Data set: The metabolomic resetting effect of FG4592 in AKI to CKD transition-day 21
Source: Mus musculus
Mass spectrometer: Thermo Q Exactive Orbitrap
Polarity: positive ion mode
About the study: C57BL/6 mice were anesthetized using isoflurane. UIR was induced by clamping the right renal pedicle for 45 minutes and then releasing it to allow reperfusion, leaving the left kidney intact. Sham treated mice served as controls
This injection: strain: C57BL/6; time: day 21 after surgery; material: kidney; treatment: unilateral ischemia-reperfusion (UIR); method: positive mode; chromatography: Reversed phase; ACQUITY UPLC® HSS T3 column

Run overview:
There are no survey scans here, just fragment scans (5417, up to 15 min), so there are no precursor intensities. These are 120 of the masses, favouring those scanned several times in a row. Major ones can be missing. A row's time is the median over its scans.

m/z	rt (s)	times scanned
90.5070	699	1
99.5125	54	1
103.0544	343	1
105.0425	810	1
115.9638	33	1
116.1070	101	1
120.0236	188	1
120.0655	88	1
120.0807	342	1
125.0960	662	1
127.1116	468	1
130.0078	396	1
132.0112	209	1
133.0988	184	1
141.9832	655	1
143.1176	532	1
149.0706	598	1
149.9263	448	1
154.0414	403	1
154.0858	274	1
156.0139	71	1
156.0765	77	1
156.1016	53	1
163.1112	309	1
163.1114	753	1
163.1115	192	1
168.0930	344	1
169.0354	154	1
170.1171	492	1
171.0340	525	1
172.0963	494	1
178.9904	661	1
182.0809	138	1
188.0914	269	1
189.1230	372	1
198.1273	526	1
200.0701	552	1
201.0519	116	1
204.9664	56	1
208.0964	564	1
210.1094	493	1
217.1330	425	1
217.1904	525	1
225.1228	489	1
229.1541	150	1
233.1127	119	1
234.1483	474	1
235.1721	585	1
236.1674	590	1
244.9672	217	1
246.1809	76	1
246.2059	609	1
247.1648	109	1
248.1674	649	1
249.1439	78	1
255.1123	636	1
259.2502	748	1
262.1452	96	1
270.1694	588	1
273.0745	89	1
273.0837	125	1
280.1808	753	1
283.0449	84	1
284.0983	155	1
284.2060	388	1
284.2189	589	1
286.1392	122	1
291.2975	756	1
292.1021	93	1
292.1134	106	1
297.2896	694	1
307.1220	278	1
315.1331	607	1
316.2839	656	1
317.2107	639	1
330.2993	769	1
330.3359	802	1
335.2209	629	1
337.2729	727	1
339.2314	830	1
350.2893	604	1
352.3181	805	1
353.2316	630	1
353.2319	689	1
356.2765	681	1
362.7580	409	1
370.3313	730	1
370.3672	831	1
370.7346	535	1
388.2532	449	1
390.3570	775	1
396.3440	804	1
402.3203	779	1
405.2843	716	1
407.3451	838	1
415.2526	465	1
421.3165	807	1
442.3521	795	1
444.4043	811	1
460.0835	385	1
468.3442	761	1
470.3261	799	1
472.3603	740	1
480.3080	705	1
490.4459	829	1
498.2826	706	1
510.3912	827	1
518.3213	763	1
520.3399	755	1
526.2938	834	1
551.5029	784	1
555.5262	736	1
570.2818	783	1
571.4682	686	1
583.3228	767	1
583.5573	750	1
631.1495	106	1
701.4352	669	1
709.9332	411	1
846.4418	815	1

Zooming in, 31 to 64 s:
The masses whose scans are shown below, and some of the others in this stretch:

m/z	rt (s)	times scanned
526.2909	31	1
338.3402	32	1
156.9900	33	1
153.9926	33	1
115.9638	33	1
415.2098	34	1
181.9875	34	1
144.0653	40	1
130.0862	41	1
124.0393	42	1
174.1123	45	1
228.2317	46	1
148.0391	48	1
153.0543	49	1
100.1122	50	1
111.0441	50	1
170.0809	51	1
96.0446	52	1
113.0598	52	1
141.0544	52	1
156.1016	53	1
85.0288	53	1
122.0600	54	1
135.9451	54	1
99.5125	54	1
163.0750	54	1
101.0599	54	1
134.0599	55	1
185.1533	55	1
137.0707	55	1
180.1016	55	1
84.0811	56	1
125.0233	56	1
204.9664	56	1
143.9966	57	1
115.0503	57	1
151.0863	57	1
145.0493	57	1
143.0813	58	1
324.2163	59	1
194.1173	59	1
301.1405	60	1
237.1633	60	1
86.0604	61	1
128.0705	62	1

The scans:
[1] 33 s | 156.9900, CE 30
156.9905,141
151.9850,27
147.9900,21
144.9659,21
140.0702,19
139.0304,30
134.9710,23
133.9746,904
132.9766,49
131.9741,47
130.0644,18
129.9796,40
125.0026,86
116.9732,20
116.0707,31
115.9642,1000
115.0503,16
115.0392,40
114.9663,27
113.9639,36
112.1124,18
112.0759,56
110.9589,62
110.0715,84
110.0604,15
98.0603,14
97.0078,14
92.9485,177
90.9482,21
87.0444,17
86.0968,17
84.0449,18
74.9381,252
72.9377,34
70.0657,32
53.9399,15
Reads as inorganic or metal-containing ion. Confidence 0.80.

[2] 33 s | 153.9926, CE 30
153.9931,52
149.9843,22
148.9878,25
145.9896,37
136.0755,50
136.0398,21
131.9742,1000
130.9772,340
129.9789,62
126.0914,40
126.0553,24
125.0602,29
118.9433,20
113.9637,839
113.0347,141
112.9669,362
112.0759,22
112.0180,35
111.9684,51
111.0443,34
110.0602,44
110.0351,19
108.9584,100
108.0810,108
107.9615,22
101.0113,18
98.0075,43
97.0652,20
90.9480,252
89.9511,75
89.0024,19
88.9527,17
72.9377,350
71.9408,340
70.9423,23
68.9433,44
Unassigned.

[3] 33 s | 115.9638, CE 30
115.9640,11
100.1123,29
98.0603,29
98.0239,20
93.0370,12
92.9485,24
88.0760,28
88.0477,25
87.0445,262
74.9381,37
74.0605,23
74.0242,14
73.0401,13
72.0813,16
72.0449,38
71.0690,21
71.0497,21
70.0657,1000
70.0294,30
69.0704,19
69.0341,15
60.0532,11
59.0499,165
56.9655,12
Unassigned.

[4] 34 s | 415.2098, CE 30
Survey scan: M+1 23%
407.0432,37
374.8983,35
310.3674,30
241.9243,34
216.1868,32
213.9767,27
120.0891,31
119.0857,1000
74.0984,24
Low-mass fragments fit 119.0857 C9H11+. Ranked ion formulas (unconfirmed): C24H31O6+, score 0.34.

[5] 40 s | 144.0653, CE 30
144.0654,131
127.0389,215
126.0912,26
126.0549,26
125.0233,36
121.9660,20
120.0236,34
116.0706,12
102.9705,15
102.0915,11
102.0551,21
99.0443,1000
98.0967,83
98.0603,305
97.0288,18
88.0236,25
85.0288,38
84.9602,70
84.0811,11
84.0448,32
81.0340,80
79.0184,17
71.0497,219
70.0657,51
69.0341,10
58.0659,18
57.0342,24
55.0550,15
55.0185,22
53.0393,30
Assigned product ions: 127.0389 C6H7O3+, 99.0443 C5H7O2+, 81.0340 C5H5O+, 71.0497 C4H7O+. Composition C6H10NO3+; not identified further. Confidence 1.00.

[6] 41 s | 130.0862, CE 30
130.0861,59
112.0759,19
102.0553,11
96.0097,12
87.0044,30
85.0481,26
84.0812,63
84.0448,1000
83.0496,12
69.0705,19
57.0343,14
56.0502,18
Fragment formulas: 84.0812 C5H10N+, 84.0448 C4H6NO+. Composition C6H12NO2+; not identified further. Confidence 1.00.

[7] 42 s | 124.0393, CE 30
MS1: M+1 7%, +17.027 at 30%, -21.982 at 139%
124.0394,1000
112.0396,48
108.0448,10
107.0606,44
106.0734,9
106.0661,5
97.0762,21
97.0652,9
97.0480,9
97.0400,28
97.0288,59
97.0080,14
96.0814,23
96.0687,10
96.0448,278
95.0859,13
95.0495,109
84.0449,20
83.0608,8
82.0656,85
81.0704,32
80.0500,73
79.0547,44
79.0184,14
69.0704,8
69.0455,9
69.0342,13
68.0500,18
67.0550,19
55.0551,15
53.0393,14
Composition C6H6NO2+; not identified further. Confidence 1.00.

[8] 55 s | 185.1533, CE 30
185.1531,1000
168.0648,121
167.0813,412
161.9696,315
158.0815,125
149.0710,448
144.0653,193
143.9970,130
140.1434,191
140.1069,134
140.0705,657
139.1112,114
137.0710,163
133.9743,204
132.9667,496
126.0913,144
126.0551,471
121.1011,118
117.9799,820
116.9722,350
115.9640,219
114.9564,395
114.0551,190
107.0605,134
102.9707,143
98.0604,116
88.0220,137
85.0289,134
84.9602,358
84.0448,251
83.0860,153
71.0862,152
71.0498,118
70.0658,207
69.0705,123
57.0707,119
Low-mass fragments fit 140.1434 C9H18N+, 140.1069 C8H14NO+, 126.0913 C7H12NO+, 83.0860 C6H11+, 71.0862 C5H11+. The spectrum may be mixed.

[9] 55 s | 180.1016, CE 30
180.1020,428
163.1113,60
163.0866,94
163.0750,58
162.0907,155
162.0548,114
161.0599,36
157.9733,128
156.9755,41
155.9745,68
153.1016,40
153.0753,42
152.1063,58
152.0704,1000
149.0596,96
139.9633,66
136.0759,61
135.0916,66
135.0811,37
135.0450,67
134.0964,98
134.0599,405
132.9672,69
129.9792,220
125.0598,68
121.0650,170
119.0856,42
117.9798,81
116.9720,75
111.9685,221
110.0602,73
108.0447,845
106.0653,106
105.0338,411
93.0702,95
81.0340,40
Losses from the precursor: C2H4 to 152.0704, C2H6O to 134.0599. Assigned ions: 152.0704 C8H10NO2+, 108.0447 C6H6NO+. Ion C10H14NO2+, likely [M+H]+ of C10H13NO2; structure open. Confidence 0.76. The spectrum may be mixed.

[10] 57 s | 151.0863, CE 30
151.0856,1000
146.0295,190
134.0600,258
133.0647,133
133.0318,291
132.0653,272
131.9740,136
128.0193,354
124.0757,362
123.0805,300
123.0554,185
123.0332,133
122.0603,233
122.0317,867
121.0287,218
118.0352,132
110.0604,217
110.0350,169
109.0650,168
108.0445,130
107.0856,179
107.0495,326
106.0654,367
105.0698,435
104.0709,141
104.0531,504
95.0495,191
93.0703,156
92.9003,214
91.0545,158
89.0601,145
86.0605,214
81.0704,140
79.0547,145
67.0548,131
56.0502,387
Losses from the precursor: HCN to 124.0757, CH3NO to 106.0654. Peaks explained: 124.0757 C7H10NO+, 106.0654 C7H8N+, 56.0502 C3H6N+. Best ion formula, uncertain: C8H11N2O+. The spectrum may be mixed.

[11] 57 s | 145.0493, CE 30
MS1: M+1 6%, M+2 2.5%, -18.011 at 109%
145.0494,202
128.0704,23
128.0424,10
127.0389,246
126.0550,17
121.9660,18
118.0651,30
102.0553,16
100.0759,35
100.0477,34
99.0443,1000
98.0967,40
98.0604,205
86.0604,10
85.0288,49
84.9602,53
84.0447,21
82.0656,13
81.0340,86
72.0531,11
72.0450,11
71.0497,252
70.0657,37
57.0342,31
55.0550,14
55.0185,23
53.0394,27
Composition C6H9O4+; not identified further. Confidence 1.00.

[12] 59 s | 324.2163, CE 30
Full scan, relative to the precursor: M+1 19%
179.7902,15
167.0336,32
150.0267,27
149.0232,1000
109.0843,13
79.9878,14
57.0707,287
Ion C18H30NO4+, likely [M+NH4]+ of C18H26O4; structure open. Confidence 0.96. Class: Benzene and substituted derivatives.

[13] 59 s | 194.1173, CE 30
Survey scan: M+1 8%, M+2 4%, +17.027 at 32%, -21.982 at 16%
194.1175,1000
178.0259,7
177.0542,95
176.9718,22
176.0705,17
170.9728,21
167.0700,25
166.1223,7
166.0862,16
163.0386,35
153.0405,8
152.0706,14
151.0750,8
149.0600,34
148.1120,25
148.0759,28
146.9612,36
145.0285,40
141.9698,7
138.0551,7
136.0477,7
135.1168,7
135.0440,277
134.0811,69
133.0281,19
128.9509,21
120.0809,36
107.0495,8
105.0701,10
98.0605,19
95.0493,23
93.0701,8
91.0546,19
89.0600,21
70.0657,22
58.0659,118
Assigned product ions: 149.0600 C9H9O2+, 135.0440 C8H7O2+, 120.0809 C8H10N+, 58.0659 C3H8N+. Composition C11H16NO2+; not identified further. Confidence 0.97.

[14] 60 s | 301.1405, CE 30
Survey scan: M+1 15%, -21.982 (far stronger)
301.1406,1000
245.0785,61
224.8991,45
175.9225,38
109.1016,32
Composition C16H22NaO4+; not identified further. Confidence 0.90.
Chance of each structure for C16H22O4 [M+Na]+: ditert-butyl benzene-1,4-dicarboxylate, CC(C)(C)OC(=O)c1ccc(C(=O)OC(C)(C)C)cc1 (0.21); ditert-butyl benzene-1,3-dicarboxylate, CC(C)(C)OC(=O)c1cccc(C(=O)OC(C)(C)C)c1 (0.06); not listed (0.73)

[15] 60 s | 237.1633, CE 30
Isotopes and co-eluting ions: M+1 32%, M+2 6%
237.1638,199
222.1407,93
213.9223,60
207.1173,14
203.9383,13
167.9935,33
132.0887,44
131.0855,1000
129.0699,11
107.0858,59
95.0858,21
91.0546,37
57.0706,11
Fragment formulas: 131.0855 C10H11+, 107.0858 C8H11+. Composition C18H21+; not identified further. Confidence 0.99.

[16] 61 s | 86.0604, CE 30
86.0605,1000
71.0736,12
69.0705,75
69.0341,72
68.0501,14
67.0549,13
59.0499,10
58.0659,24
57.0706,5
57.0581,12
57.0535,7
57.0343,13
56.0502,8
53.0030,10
Losses from the precursor: NH3 to 69.0341, CO to 58.0659. Ion C4H8NO+, likely [M+H]+ of C4H7NO; structure open. Confidence 0.94. The spectrum may be mixed.

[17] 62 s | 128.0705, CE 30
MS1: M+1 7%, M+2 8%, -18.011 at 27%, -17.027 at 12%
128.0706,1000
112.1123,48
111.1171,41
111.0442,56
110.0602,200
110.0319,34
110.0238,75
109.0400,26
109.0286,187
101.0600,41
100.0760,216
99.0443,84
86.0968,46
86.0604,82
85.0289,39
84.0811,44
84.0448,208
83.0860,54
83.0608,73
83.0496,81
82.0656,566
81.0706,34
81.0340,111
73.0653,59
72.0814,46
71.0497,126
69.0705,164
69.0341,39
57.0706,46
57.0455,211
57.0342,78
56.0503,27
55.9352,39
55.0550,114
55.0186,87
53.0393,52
Losses from the precursor: H2O to 110.0602, CO to 100.0760, C2H2O to 86.0604, CH2O2 to 82.0656. Fragments: 110.0602 C6H8NO+, 100.0760 C5H10NO+, 84.0448 C4H6NO+, 82.0656 C5H8N+. Ion C6H10NO2+, likely [M+H]+ of C6H9NO2; structure open. Confidence 0.84.

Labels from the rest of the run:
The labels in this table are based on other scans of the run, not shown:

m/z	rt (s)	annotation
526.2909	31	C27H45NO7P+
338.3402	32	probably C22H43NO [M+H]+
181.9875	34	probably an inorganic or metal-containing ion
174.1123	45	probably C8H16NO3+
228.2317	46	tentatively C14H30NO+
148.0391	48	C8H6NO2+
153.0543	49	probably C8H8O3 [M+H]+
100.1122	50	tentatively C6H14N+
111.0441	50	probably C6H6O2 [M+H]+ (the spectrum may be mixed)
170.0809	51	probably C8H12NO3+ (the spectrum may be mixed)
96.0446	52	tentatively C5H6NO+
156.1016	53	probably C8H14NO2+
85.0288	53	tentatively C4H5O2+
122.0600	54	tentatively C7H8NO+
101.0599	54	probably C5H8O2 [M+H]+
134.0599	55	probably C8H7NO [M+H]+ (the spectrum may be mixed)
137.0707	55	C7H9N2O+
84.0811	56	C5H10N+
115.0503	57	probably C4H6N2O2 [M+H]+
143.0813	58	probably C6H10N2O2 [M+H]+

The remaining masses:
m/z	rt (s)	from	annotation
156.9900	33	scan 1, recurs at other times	probably an inorganic or metal-containing ion (perhaps background, or a peak's tail)
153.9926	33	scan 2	unknown
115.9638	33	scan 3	unknown
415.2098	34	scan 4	unknown
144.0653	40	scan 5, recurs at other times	C6H10NO3+ (perhaps background, or a peak's tail)
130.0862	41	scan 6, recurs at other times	C6H12NO2+ (perhaps background, or a peak's tail)
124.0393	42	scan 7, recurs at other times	C6H6NO2+ (perhaps background, or a peak's tail)
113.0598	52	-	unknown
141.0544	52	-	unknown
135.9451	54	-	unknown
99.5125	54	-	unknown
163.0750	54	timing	probably [M+H-NH3]+ of the molecule that gives 180.1016 (C10H13NO2)
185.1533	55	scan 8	unknown
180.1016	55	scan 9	probably C10H13NO2 [M+H]+ (the spectrum may be mixed)
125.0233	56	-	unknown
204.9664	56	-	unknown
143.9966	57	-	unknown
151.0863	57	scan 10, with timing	probably [M+NH4]+ of the molecule that gives 134.0599 (C8H7NO)
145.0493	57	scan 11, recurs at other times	C6H9O4+ (perhaps background, or a peak's tail)
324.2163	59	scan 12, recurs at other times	probably C18H26O4 [M+NH4]+ (perhaps background, or a peak's tail)
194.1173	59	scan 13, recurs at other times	C11H16NO2+ (perhaps background, or a peak's tail)
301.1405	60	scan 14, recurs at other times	C16H22NaO4+ (perhaps background, or a peak's tail)
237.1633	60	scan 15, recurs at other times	C18H21+ (perhaps background, or a peak's tail)
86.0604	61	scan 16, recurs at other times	probably C4H7NO [M+H]+ (the spectrum may be mixed) (perhaps background, or a peak's tail)
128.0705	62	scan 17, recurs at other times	probably C6H9NO2 [M+H]+ (perhaps background, or a peak's tail)

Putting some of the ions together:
- At 55 s, 2 masses probably come from one molecule, C8H7NO: 134.0599 [M+H]+ and 151.0863 [M+NH4]+.
- At 55 s, 2 masses probably come from one molecule, C10H13NO2: 180.1016 [M+H]+ and 163.0750 [M+H-NH3]+.